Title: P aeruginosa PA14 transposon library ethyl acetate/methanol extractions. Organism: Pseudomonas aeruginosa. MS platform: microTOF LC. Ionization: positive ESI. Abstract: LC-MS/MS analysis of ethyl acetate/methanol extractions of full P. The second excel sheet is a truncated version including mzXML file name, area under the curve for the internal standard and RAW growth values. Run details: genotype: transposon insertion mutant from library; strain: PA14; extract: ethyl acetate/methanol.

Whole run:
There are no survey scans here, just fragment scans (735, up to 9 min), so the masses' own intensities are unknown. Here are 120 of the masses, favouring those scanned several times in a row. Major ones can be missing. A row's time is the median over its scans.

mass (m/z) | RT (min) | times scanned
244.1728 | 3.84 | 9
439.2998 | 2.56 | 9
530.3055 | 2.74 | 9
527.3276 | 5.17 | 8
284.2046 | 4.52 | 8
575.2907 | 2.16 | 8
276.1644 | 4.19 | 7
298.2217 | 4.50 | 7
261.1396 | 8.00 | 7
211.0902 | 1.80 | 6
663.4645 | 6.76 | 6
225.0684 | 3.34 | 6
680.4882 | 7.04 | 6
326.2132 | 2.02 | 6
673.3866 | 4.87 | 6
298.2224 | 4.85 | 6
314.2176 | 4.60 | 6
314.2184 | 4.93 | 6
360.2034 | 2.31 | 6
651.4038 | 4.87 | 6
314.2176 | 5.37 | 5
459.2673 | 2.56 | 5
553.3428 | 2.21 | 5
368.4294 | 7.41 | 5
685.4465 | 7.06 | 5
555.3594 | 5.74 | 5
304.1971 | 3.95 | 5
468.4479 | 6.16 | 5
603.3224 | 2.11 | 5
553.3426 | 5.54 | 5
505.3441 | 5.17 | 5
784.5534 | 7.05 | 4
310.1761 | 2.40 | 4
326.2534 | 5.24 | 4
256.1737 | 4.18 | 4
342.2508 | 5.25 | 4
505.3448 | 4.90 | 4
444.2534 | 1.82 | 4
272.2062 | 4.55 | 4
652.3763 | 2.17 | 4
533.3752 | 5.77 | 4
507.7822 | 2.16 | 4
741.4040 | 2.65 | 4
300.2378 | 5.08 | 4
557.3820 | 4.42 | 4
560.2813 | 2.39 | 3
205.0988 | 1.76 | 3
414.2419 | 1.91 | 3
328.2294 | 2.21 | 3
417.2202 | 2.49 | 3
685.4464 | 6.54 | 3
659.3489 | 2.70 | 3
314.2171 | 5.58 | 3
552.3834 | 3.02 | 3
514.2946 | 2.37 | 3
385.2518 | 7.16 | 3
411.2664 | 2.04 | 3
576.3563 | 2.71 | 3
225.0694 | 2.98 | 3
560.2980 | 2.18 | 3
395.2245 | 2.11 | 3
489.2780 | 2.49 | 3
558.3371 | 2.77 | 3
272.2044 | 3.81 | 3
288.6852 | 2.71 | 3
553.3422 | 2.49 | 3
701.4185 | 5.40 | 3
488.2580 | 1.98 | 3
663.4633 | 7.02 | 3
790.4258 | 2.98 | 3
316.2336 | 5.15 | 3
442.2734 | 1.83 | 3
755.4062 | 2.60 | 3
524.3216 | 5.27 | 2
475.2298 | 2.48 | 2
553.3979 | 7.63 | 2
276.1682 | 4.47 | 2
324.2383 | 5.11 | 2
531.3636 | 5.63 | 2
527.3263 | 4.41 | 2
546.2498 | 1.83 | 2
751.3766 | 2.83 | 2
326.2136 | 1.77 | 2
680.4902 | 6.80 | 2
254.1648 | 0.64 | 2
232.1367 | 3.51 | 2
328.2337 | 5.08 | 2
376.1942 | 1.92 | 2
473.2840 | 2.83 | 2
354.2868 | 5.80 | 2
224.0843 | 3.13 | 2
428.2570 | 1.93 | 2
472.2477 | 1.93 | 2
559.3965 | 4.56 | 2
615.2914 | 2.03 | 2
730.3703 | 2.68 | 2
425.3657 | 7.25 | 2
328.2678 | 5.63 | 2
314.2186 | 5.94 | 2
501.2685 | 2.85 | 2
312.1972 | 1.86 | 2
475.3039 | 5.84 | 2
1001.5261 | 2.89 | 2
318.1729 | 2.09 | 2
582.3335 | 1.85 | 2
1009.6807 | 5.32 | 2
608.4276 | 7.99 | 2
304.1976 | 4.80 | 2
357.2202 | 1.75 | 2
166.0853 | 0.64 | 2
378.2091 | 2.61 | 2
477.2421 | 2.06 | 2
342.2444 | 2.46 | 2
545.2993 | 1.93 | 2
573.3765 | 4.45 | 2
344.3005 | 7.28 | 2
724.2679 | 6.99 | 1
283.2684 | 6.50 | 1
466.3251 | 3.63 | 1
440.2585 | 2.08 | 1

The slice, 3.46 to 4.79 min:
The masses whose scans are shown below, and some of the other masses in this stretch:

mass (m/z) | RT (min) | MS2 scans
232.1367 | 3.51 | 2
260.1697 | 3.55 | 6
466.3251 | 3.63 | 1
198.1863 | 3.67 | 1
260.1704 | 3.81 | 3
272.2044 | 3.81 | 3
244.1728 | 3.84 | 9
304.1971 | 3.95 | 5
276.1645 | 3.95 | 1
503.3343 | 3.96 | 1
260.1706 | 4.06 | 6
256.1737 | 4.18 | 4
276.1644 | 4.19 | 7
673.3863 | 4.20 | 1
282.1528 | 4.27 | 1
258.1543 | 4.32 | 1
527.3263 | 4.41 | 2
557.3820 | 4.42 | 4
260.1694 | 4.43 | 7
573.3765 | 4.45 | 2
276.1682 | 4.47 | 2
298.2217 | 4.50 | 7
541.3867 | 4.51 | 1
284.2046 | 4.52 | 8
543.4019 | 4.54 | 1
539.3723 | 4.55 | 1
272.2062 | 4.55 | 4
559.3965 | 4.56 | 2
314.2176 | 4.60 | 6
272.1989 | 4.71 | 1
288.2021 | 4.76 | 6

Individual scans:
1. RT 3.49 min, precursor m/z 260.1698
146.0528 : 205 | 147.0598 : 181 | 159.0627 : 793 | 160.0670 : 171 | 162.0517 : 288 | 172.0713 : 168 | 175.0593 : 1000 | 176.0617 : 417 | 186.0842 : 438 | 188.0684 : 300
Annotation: Likely calcium adduct ion: CaC15H26N+. This scan alone may not settle the call.

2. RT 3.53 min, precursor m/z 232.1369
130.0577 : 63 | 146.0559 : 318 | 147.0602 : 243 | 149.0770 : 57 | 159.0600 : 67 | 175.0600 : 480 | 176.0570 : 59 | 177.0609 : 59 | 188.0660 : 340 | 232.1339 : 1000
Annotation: Likely calcium adduct ion: CaC13H22N+. This scan alone may not settle the call.

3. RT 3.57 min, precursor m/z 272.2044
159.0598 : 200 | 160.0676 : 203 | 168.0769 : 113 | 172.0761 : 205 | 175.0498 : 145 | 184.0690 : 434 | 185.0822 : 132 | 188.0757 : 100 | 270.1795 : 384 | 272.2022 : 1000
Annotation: Tentative composition C18H26NO+. This scan alone may not settle the call. Much of the strong signal is not assigned to this ion.

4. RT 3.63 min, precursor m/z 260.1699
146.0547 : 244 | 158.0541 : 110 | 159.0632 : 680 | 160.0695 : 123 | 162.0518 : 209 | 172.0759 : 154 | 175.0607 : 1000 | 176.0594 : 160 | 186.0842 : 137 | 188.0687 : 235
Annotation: Likely calcium adduct ion: CaC15H26N+. This scan alone may not settle the call.

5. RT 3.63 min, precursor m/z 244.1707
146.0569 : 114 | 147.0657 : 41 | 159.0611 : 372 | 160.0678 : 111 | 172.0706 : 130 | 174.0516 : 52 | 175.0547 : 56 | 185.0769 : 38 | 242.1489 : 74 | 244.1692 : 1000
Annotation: Ion formula C16H22NO+; adduct and structure open.

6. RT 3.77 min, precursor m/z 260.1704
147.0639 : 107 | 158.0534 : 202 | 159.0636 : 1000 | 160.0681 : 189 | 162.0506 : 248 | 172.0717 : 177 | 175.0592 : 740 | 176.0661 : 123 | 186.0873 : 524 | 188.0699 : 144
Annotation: Likely calcium adduct ion: CaC15H26N+.

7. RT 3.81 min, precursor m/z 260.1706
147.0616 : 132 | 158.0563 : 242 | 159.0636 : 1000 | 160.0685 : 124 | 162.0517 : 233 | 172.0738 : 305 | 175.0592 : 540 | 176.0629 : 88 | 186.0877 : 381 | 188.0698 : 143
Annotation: Likely calcium adduct ion: CaC15H26N+.

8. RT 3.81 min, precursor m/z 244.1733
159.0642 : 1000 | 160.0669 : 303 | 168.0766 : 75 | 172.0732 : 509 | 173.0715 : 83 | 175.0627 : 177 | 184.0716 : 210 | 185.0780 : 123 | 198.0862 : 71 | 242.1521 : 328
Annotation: Ion formula C16H22NO+; adduct and structure open. Much of the strong signal is not assigned to this ion.

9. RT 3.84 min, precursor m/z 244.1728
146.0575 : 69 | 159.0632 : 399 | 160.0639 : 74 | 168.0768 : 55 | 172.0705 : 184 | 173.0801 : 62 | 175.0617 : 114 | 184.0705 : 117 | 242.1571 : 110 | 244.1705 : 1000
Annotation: Ion formula C16H22NO+; adduct and structure open. This scan alone may not settle the call.

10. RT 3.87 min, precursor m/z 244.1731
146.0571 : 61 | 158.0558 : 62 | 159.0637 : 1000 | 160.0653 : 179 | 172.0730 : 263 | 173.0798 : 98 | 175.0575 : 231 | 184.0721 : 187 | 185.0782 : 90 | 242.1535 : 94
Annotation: Tentative composition C16H22NO+. This scan alone may not settle the call. Much of the strong signal is not assigned to this ion.

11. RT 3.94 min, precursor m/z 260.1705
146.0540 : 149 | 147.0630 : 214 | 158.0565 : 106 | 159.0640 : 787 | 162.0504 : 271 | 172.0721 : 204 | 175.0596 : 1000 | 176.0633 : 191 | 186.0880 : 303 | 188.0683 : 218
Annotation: Likely calcium adduct ion: CaC15H26N+.

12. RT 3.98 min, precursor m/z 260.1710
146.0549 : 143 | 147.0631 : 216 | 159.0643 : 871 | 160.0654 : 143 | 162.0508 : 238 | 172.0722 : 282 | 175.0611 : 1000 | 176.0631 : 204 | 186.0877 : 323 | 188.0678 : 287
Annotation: Likely calcium adduct ion: CaC15H26N+. This scan alone may not settle the call.

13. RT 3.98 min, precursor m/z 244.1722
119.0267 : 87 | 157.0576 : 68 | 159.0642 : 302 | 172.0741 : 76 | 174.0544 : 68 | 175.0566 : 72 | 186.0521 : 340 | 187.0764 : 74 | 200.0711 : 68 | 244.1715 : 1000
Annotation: Tentative composition C16H22NO+. This scan alone may not settle the call.

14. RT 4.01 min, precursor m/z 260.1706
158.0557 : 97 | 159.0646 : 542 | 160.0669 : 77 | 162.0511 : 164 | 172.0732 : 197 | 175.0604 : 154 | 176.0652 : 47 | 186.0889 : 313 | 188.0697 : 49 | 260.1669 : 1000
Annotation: Likely calcium adduct ion: CaC15H26N+.

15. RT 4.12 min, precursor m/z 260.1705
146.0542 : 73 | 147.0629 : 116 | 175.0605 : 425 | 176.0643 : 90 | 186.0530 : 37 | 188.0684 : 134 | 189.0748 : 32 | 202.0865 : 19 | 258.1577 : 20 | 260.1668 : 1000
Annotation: Likely calcium adduct ion: CaC15H26N+. This scan alone may not settle the call.

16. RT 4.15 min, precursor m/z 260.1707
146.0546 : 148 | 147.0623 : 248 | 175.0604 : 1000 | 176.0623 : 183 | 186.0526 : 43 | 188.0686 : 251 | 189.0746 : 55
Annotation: Likely calcium adduct ion: CaC15H26N+. This scan alone may not settle the call.

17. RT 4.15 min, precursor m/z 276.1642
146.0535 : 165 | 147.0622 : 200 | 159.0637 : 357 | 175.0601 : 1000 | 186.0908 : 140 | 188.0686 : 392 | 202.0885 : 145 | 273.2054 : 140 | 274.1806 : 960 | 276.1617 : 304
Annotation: C16H22NO3+; most likely C16H21NO3 as [M+H]+. No structure assigned. Much of the strong signal is not assigned to this ion.

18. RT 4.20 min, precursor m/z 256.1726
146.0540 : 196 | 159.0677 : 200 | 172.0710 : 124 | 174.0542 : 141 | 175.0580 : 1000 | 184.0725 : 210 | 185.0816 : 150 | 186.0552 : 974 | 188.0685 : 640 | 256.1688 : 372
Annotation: Tentative composition C17H22NO+. This scan alone may not settle the call. Much of the strong signal is not assigned to this ion.

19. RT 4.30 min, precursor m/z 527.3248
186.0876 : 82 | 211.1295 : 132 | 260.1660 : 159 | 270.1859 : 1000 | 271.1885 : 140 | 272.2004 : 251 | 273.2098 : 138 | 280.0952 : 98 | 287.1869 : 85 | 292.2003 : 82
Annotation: Tentative composition C26H48NaO9+. This scan alone may not settle the call. Much of the strong signal is not assigned to this ion.

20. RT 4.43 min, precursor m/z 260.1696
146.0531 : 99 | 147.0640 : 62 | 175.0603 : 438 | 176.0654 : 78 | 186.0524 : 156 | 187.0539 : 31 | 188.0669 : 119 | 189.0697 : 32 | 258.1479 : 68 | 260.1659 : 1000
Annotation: Likely calcium adduct ion: CaC15H26N+. This scan alone may not settle the call.

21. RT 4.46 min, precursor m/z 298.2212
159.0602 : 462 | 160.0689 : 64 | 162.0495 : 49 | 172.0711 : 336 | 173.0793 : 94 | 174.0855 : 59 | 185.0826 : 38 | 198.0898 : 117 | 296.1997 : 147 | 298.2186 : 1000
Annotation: C20H28NO+; most likely C20H27NO as [M+H]+. No structure assigned.

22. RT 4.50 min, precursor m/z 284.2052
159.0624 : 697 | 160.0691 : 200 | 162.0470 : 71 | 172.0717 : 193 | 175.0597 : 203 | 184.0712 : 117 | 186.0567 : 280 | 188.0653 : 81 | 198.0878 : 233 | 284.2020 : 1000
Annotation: Likely calcium adduct ion: CaC15H32O2+. This scan alone may not settle the call.

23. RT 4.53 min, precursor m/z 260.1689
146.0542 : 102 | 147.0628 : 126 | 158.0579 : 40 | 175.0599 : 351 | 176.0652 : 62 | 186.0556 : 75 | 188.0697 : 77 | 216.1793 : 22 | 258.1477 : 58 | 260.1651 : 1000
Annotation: Likely calcium adduct ion: CaC15H26N+. This scan alone may not settle the call.

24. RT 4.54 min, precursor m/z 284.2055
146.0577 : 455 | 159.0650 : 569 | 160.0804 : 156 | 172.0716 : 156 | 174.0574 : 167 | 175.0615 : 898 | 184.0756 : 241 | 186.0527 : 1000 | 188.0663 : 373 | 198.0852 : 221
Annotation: Likely calcium adduct ion: CaC15H32O2+. This scan alone may not settle the call.

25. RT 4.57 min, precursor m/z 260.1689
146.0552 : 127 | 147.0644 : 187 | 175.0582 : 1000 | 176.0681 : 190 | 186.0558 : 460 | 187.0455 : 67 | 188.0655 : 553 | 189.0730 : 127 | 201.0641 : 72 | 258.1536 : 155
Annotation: Likely calcium adduct ion: CaC15H26N+. This scan alone may not settle the call.

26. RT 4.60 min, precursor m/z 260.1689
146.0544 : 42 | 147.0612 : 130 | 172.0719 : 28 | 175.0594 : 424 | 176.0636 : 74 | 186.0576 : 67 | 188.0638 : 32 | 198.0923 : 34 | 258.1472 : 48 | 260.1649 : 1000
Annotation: Likely calcium adduct ion: CaC15H26N+. This scan alone may not settle the call.

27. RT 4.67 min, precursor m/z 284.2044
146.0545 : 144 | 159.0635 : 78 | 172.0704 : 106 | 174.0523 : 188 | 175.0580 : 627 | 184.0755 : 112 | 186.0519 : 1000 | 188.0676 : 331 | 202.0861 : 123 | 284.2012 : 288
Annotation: Tentative composition C19H26NO+. This scan alone may not settle the call. Much of the strong signal is not assigned to this ion.

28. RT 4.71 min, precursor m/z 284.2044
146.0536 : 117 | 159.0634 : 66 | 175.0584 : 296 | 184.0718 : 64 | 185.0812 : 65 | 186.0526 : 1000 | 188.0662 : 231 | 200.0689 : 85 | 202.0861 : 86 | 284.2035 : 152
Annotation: Tentative composition C19H26NO+. This scan alone may not settle the call. Much of the strong signal is not assigned to this ion.

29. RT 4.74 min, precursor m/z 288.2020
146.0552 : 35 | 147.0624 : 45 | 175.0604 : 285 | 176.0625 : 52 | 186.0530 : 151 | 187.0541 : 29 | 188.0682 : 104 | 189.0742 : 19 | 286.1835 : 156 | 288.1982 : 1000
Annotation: Likely calcium adduct ion: CaC17H30N+.

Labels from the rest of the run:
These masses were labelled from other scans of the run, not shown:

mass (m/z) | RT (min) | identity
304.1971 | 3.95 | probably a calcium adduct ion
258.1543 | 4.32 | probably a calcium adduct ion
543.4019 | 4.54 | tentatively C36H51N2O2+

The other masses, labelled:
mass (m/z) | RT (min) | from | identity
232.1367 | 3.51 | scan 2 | probably a calcium adduct ion
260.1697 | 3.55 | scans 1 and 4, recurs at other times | probably a calcium adduct ion (perhaps background, or a peak's tail)
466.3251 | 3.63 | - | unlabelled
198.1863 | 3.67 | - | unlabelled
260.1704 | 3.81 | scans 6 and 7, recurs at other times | probably a calcium adduct ion (perhaps background, or a peak's tail)
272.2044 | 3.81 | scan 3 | tentatively C18H26NO+ (the spectrum may be mixed)
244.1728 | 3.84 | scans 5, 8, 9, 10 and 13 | probably C16H22NO+
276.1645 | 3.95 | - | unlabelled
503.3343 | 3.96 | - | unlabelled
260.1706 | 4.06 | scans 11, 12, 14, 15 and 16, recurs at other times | probably a calcium adduct ion (perhaps background, or a peak's tail)
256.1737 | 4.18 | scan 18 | tentatively C17H22NO+ (the spectrum may be mixed)
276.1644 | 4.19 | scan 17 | probably C16H21NO3 [M+H]+ (the spectrum may be mixed)
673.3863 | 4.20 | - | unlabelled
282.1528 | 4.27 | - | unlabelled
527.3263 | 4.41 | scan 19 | tentatively C26H48NaO9+ (the spectrum may be mixed)
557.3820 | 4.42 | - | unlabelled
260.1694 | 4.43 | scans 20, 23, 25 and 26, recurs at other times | probably a calcium adduct ion (perhaps background, or a peak's tail)
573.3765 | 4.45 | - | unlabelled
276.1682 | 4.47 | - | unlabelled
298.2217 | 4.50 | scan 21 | probably C20H27NO [M+H]+
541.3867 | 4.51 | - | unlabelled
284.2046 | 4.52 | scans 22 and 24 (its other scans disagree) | probably a calcium adduct ion
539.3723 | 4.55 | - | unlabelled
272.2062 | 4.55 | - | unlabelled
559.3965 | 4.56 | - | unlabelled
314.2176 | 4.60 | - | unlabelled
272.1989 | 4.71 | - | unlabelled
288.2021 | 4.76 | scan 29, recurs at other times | probably a calcium adduct ion (perhaps background, or a peak's tail)